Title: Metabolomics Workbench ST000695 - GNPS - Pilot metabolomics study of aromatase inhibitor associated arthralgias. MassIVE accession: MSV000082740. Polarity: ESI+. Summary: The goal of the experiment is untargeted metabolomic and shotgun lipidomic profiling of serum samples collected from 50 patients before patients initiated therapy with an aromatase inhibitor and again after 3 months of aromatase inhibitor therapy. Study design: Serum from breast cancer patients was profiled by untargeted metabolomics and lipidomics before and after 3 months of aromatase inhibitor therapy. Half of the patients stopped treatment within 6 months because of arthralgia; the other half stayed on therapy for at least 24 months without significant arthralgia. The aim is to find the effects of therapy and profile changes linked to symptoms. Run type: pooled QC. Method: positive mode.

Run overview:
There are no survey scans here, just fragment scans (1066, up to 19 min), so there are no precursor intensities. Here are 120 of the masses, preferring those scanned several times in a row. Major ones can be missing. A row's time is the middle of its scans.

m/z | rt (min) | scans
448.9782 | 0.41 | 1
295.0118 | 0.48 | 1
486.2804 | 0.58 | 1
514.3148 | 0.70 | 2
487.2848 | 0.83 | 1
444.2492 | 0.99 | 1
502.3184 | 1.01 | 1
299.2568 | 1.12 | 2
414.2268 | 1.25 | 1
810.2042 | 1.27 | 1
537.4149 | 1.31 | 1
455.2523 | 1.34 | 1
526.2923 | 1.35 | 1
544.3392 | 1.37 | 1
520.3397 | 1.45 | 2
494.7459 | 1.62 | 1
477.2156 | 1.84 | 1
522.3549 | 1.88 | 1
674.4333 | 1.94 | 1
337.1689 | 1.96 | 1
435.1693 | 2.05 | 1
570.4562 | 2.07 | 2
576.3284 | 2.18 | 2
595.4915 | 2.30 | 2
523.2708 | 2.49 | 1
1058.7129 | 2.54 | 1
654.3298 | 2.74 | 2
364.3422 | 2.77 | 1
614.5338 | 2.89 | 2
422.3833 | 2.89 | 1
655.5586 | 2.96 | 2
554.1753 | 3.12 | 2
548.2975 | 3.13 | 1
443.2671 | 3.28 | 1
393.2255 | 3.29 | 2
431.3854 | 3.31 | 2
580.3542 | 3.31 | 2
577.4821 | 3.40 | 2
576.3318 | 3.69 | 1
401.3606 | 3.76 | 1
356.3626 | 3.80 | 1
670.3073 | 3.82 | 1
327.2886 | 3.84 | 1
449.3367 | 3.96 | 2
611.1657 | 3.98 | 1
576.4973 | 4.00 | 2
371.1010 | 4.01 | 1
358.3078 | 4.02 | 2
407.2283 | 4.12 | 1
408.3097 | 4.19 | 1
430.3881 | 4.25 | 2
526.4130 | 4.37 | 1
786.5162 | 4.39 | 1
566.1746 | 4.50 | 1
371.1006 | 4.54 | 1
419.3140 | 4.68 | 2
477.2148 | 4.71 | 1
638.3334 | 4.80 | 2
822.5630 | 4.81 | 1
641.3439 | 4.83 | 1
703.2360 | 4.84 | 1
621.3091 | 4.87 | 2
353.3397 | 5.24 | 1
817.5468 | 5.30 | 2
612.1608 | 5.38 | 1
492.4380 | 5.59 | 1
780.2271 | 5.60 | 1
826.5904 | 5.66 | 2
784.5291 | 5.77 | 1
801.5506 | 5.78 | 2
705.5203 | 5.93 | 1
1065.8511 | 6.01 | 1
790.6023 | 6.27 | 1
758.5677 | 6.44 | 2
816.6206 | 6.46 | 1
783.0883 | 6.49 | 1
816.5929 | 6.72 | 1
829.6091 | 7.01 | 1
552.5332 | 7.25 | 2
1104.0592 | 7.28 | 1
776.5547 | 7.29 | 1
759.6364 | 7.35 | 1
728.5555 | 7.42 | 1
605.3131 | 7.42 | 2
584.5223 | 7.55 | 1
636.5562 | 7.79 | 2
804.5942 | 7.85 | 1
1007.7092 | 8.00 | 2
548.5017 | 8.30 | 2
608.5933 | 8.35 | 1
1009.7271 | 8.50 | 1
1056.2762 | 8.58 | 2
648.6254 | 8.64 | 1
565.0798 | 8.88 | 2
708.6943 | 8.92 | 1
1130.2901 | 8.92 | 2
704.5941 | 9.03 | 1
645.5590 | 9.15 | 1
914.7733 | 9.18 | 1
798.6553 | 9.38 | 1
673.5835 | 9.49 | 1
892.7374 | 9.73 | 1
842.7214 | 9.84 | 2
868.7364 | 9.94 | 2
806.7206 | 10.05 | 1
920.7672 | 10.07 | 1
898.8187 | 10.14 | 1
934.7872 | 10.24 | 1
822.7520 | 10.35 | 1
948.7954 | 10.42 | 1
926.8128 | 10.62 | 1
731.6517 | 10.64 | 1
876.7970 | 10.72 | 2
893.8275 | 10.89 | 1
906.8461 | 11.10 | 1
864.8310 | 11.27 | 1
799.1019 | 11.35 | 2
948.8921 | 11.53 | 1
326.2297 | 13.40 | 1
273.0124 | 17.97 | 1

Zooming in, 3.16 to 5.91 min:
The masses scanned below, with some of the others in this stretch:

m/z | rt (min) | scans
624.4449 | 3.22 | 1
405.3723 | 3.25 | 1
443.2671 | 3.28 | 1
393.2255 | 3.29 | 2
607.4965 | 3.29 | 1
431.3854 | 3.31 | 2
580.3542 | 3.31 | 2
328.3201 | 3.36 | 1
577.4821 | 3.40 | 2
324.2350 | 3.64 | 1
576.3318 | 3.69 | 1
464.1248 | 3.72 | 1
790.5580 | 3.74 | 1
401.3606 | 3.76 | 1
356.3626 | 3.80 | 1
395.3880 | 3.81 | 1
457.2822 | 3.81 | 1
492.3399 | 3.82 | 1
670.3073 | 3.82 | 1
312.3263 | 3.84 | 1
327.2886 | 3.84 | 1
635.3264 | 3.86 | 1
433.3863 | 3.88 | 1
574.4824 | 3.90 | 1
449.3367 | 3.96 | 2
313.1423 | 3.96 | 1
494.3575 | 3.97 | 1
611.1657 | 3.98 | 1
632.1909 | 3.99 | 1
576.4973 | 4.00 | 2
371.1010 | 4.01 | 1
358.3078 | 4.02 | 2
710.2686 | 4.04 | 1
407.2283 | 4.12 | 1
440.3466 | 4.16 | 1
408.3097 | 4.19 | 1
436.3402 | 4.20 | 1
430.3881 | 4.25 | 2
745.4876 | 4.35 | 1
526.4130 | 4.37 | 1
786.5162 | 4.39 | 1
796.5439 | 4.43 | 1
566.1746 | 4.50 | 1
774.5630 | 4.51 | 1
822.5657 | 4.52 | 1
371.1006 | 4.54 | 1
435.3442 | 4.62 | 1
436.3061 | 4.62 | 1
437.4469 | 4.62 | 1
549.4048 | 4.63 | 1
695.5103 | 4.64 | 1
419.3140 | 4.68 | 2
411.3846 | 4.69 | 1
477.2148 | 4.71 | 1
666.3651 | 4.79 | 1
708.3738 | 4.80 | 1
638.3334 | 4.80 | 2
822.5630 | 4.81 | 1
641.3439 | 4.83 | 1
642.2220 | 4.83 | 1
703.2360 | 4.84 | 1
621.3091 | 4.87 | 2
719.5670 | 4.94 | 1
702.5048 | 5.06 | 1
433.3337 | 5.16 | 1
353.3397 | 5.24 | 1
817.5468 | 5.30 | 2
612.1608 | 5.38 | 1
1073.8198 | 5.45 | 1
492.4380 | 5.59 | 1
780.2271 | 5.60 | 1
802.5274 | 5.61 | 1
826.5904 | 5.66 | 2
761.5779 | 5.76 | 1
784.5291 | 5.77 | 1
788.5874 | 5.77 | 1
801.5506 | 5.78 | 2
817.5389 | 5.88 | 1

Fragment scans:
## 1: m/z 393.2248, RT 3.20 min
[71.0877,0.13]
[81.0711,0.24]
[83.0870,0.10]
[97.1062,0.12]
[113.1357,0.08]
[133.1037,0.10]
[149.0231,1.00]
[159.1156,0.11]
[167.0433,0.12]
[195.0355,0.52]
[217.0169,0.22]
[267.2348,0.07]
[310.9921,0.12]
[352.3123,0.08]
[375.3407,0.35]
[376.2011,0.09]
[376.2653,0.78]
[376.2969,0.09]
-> Tentative composition C22H33O6+.

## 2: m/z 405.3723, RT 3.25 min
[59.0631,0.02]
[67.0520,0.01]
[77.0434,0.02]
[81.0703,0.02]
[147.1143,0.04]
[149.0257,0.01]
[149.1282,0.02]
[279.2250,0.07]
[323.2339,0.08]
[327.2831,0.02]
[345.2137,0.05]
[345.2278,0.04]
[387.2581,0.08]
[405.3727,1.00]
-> Low-mass fragments fit 149.1282 C6H17N2O2+, 81.0703 C6H9+.

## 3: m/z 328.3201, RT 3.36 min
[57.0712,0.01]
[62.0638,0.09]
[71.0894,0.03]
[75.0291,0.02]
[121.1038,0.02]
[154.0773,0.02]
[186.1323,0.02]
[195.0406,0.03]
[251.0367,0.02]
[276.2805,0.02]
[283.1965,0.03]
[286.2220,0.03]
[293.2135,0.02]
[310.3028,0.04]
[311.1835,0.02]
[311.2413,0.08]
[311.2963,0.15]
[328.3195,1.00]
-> Ion formula C20H42NO2+; adduct and structure open.

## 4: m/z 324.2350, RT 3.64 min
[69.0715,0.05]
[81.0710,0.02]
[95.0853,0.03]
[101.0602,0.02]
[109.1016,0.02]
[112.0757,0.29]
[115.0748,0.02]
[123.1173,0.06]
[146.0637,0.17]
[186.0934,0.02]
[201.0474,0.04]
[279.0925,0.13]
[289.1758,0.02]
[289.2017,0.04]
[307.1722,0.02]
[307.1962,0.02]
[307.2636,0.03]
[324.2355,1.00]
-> Low-mass fragments fit 123.1173 C9H15+, 109.1016 C8H13+, 95.0853 C7H11+, 81.0710 C6H9+.

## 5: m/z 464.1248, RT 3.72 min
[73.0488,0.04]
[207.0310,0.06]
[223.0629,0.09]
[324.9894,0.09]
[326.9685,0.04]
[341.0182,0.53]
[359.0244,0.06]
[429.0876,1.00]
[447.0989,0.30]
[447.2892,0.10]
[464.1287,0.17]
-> Likely siloxane background ion.

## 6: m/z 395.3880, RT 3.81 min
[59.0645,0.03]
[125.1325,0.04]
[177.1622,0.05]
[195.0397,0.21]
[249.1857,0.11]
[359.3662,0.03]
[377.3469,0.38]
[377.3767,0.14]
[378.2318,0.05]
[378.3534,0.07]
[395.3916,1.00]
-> Tentative composition C26H51O2+.

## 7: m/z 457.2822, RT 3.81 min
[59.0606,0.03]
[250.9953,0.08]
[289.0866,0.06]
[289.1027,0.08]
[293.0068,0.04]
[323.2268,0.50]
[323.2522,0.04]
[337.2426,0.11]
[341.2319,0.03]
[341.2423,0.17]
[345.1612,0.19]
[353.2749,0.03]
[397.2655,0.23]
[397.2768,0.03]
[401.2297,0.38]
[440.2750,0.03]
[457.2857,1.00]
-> Tentative composition C28H42O3P+. A better scan would help confirm this.

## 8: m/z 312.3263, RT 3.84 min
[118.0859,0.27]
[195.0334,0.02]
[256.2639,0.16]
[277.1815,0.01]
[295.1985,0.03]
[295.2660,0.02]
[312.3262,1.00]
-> Precursor loses C4H8 to 256.2639.

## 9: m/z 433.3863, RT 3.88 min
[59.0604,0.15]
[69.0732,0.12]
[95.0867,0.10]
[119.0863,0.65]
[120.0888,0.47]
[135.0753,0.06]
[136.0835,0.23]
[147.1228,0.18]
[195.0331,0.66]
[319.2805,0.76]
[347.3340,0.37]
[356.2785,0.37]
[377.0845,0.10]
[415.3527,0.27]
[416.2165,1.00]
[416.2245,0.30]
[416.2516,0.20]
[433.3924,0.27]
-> Tentative composition C25H53O5+. This ion alone may not settle the call.

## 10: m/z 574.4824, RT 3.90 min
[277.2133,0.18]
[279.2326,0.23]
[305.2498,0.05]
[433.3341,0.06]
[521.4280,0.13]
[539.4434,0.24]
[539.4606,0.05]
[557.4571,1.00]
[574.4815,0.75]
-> Ion formula C36H64NO4+; adduct and structure open.
Annotated peaks:
  m/z 279.2326 C18H31O2+
  m/z 305.2498 C20H33O2+
  m/z 433.3341 C27H45O4+ (C9H19N lost)
  m/z 539.4434 C36H59O3+ (H2O + NH3 lost)
  m/z 557.4571 C36H61O4+ (NH3 lost)
  m/z 574.4815 C36H64NO4+ (precursor)

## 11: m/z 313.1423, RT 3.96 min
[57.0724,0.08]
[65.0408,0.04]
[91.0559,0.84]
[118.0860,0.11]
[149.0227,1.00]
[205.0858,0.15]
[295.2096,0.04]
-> [M+H]+ of C19H20O4; probably Benzyl butyl phthalate, CCCCOC(=O)c1ccccc1C(=O)OCc1ccccc1 or a near isomer. A better scan would help confirm this.
Annotated peaks:
  m/z 149.0227 C8H5O3+ (C11H16O lost)
  m/z 205.0858 C12H13O3+ (C7H8O lost)

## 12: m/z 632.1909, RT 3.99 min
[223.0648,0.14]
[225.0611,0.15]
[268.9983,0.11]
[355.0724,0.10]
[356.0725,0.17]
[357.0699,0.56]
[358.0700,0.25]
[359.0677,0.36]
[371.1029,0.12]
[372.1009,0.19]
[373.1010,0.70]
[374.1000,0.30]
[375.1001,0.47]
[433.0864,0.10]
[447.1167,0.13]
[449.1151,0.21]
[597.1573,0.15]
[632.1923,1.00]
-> Precursor loses H2O + NH3 to 597.1573.

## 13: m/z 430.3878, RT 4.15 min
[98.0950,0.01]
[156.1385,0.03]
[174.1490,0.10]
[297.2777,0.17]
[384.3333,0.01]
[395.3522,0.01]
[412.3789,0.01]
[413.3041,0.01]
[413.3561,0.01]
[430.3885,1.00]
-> C25H52NO4+; most likely C25H51NO4 as [M+H]+. No structure assigned. Class: Fatty Acyls.
Candidates for C25H51NO4 [M+H]+, with the chance of each:
  CCCCCCCCCCCCCCCC(=O)OC(C)CN(CC(C)O)CC(C)O (in silico): 0.17
  none of these: 0.83
Annotated peaks:
  m/z 156.1385 C9H18NO+
  m/z 174.1490 C9H20NO2+
  m/z 297.2777 C19H37O2+ (C6H15NO2 lost)
  m/z 395.3522 C25H47O3+ (H2O + NH3 lost)
  m/z 412.3789 C25H50NO3+ (H2O lost)
  m/z 430.3885 C25H52NO4+ (precursor)

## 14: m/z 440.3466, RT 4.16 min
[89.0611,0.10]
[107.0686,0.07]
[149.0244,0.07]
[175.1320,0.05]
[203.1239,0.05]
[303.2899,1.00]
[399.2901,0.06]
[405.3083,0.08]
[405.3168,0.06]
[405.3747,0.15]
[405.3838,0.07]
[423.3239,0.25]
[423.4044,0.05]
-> Precursor loses NH3 to 423.3239. Tentative formulas, best first: C24H46N3O4+, score 0.89. If right, neutral C24H45N3O4, [M+H]+. Under C24H46N3O4+: assigned ions: 423.3239 C24H43N2O4+, 303.2899 C18H39O3+, 149.0244 C8H5O3+.

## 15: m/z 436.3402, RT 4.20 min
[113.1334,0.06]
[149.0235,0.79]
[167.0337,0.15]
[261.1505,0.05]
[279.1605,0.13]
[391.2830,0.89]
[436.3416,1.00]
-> C26H46NO4+; most likely C26H42O4 as [M+NH4]+. No structure assigned.
Annotated peaks:
  m/z 113.1334 C8H17+
  m/z 149.0235 C8H5O3+
  m/z 167.0337 C8H7O4+
  m/z 279.1605 C16H23O4+ (C10H23N lost)
  m/z 391.2830 C24H39O4+ (C2H7N lost)
  m/z 436.3416 C26H46NO4+ (precursor)

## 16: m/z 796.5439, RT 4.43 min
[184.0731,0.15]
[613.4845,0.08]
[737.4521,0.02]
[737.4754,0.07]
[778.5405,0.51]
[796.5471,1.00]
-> Tentatively the lipid PC 34:2;O (C42H80NO9P, [M+Na]+). This ion alone may not settle the call.
Annotated peaks:
  m/z 737.4754 C39H71NaO9P+ (C3H9N lost)
  m/z 778.5405 C42H78NNaO8P+ (H2O lost)
  m/z 796.5471 C42H80NNaO9P+ (precursor)

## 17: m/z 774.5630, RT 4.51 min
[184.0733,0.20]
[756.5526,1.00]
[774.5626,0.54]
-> Appears at about the same time as scan 16, and together they fit one molecule, C42H80NO9P, as [M+Na]+ there and [M+H]+ here. Likely the lipid PC 34:2;O (C42H80NO9P, [M+H]+).
Annotated peaks:
  m/z 184.0733 C5H15NO4P+
  m/z 756.5526 C42H79NO8P+ (H2O lost)
  m/z 774.5626 C42H81NO9P+ (precursor)

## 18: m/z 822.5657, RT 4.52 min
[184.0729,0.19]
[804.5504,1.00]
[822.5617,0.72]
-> C46H81NO9P+; most likely C46H80NO9P as [M+H]+. No structure assigned.
Annotated peaks:
  m/z 184.0729 C5H15NO4P+
  m/z 804.5504 C46H79NO8P+ (H2O lost)
  m/z 822.5617 C46H81NO9P+ (precursor)

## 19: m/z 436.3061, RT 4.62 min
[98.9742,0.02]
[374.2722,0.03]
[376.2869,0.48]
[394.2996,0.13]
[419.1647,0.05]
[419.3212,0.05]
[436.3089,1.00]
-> Precursor loses C2H2O to 394.2996, C2H4O2 to 376.2869. Tentative formulas, best first: C22H46NO5S+, score 0.14.

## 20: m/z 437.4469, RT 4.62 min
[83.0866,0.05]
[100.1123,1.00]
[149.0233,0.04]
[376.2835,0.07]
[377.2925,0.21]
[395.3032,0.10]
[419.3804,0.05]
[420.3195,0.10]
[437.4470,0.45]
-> C28H57N2O+; most likely C28H56N2O as [M+H]+. No structure assigned.
Annotated peaks:
  m/z 83.0866 C6H11+
  m/z 100.1123 C6H14N+
  m/z 437.4470 C28H57N2O+ (precursor)

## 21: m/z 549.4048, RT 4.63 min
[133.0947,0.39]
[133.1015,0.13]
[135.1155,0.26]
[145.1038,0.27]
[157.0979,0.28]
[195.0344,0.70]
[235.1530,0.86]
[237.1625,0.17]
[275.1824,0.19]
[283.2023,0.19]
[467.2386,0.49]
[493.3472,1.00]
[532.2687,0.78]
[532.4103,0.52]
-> Precursor loses C4H8 to 493.3472. Low-mass fragments fit 133.1015 C10H13+.

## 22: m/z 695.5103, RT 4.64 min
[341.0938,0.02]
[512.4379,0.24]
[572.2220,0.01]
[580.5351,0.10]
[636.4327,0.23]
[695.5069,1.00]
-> [M+Na]+ of SM 32:2;O2, C37H73N2O6P.

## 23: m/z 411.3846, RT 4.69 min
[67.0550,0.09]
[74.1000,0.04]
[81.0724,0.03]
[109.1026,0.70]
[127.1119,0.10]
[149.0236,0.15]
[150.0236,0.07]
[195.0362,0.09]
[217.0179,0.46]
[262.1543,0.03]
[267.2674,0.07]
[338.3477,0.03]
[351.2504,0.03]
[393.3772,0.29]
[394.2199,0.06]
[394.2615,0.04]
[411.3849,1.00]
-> Tentative composition C26H51O3+.

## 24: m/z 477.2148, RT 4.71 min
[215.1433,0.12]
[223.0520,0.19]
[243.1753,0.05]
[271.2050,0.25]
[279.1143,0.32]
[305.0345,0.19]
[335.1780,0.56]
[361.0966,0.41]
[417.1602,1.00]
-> Tentative formulas, best first: C31H29N2O3+, score 0.22.

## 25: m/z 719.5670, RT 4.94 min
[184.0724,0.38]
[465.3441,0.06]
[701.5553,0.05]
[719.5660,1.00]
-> C39H80N2O7P+; most likely C39H79N2O7P as [M+H]+. No structure assigned.
Annotated peaks:
  m/z 465.3441 C23H50N2O5P+
  m/z 719.5660 C39H80N2O7P+ (precursor)

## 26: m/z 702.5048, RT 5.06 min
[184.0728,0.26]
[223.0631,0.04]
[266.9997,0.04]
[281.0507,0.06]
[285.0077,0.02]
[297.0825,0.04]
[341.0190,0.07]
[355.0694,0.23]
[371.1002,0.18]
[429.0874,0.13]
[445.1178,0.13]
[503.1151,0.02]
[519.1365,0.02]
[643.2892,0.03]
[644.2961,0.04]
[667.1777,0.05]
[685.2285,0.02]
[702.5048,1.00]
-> PC 30:2, C38H72NO8P, [M+H]+; phosphatidylcholine by its class-specific fragments. Only the total of carbons and double bonds is known.
Annotated peaks:
  m/z 184.0728 C5H15NO4P+
  m/z 223.0631 C14H9NO2+•
  m/z 702.5048 C38H73NO8P+ (precursor)

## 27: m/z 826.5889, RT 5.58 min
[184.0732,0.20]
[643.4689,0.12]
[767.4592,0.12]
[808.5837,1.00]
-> Tentatively the lipid PC 38:4;O (C46H84NO9P, [M+H]+). This ion alone may not settle the call.
Annotated peaks:
  m/z 184.0732 C5H15NO4P+
  m/z 643.4689 C36H68O7P+ (C10H17NO2 lost)
  m/z 808.5837 C46H83NO8P+ (H2O lost)

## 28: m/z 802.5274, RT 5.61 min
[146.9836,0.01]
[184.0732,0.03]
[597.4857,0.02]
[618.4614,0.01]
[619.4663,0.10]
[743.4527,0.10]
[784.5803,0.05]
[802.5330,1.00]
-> Likely the lipid PC 36:5 (C44H78NO8P, [M+Na]+).
Annotated peaks:
  m/z 146.9836 C4H4O4P+
  m/z 618.4614 C35H66NNaO4P+ (C9H12O4 lost)
  m/z 802.5330 C44H78NNaO8P+ (precursor)

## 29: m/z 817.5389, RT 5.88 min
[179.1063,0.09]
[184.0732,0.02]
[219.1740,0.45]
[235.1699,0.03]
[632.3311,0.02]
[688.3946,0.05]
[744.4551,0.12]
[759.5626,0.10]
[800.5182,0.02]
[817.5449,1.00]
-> Ion formula C48H73N4O7+; adduct and structure open.
Candidates for C48H69N3O7 [M+NH4]+, with the chance of each:
  CC(C)(C)c1cc(Cn2c(=O)n(Cc3cc(C(C)(C)C)c(O)c(C(C)(C)C)c3)c(=O)n(Cc3cc(C(C)(C)C)c(O)c(C(C)(C)CO)c3)c2=O)cc(C(C)(C)C)c1O (in silico): 0.08
  CC(C)(C)c1cc(Cn2c(=O)n(Cc3cc(C(C)(C)C)c(O)c(C(C)(C)C)c3)c(=O)n(Cc3cc(C(C)(C)C)c(O)c(C(C)(C)C)c3O)c2=O)cc(C(C)(C)C)c1O (in silico): 0.06
  none of these: 0.86
Annotated peaks:
  m/z 179.1063 C11H15O2+
  m/z 219.1740 C15H23O+
  m/z 235.1699 C15H23O2+
  m/z 632.3311 C36H46N3O7+ (C12H27N lost)
  m/z 688.3946 C40H54N3O7+ (C8H19N lost)
  m/z 744.4551 C44H62N3O7+ (C4H11N lost)
  m/z 800.5182 C48H70N3O7+ (NH3 lost)
  m/z 817.5449 C48H73N4O7+ (precursor)

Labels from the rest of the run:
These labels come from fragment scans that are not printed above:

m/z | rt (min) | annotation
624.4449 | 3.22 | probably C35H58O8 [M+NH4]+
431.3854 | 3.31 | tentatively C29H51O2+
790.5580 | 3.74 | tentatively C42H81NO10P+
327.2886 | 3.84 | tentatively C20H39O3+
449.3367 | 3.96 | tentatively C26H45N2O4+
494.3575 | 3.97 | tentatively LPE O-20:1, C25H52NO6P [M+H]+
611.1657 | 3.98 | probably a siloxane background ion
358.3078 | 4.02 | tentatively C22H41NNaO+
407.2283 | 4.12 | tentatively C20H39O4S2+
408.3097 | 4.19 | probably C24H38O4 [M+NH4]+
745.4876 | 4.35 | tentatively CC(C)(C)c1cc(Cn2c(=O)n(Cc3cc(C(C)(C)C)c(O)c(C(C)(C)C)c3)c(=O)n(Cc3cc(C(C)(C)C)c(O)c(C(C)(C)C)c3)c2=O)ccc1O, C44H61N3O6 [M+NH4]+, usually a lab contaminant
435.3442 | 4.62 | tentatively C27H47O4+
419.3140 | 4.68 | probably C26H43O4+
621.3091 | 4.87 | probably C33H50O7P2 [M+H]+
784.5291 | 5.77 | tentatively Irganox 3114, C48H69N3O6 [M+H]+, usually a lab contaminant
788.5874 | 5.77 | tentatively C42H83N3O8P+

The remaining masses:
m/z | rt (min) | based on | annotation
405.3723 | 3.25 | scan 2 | unassigned
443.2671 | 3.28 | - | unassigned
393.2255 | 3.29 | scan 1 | tentatively C22H33O6+
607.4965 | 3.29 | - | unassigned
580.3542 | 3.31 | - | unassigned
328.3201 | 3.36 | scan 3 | probably C20H42NO2+
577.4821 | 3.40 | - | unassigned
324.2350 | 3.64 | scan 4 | unassigned
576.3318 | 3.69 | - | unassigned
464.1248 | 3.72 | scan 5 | probably a siloxane background ion
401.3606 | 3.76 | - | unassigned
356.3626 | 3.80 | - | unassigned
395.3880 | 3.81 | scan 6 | tentatively C26H51O2+
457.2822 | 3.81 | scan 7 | tentatively C28H42O3P+
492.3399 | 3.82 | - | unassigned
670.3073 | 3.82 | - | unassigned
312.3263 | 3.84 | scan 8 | unassigned
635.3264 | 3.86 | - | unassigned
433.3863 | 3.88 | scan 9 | tentatively C25H53O5+
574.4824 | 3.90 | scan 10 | C36H64NO4+
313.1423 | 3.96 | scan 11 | likely Benzyl butyl phthalate or an isomer, C19H20O4 [M+H]+, usually a lab contaminant
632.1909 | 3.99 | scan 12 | unassigned
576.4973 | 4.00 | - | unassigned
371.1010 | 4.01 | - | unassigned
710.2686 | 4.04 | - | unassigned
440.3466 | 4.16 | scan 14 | unassigned
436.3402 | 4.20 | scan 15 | probably C26H42O4 [M+NH4]+
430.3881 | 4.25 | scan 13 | probably C25H51NO4 [M+H]+
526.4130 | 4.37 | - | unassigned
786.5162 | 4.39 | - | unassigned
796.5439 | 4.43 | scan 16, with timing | probably [M+Na]+ of the molecule that gives 774.5630 (likely PC 34:2;O)
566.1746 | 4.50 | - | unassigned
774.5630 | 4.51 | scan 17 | likely PC 34:2;O, C42H80NO9P [M+H]+
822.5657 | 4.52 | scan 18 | probably C46H80NO9P [M+H]+
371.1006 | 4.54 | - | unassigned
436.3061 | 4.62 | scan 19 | unassigned
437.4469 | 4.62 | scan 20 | probably C28H56N2O [M+H]+
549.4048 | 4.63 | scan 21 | unassigned
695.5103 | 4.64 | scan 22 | likely SM 32:2;O2, C37H73N2O6P [M+Na]+
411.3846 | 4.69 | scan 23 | tentatively C26H51O3+
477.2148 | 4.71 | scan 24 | unassigned
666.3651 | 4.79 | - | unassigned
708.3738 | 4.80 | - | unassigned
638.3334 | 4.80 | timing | probably [M+NH4]+ of the molecule that gives 621.3091 (C33H50O7P2)
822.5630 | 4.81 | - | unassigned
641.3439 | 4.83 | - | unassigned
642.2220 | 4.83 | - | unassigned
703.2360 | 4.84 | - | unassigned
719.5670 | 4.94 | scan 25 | probably C39H79N2O7P [M+H]+
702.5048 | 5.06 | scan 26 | PC 30:2, C38H72NO8P [M+H]+
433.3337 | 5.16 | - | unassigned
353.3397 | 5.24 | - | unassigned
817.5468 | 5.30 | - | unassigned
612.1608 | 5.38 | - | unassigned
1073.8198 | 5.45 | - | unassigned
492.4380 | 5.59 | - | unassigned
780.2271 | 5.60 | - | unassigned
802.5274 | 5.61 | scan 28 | likely PC 36:5, C44H78NO8P [M+Na]+
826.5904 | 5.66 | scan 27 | tentatively PC 38:4;O, C46H84NO9P [M+H]+
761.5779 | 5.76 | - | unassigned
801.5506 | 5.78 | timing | probably [M+NH4]+ of the molecule that gives 784.5291 (tentatively Irganox 3114), usually a lab contaminant
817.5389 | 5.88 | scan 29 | C48H73N4O7+

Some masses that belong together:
- At 4.51 min, 2 masses probably come from one molecule, likely PC 34:2;O (C42H80NO9P): 774.5630 [M+H]+ and 796.5439 [M+Na]+.
- At 4.87 min, 2 masses probably come from one molecule, C33H50O7P2: 621.3091 [M+H]+ and 638.3334 [M+NH4]+.
- At 5.77 min, 2 masses probably come from one molecule, tentatively Irganox 3114 (C48H69N3O6), usually a lab contaminant: 784.5291 [M+H]+ and 801.5506 [M+NH4]+.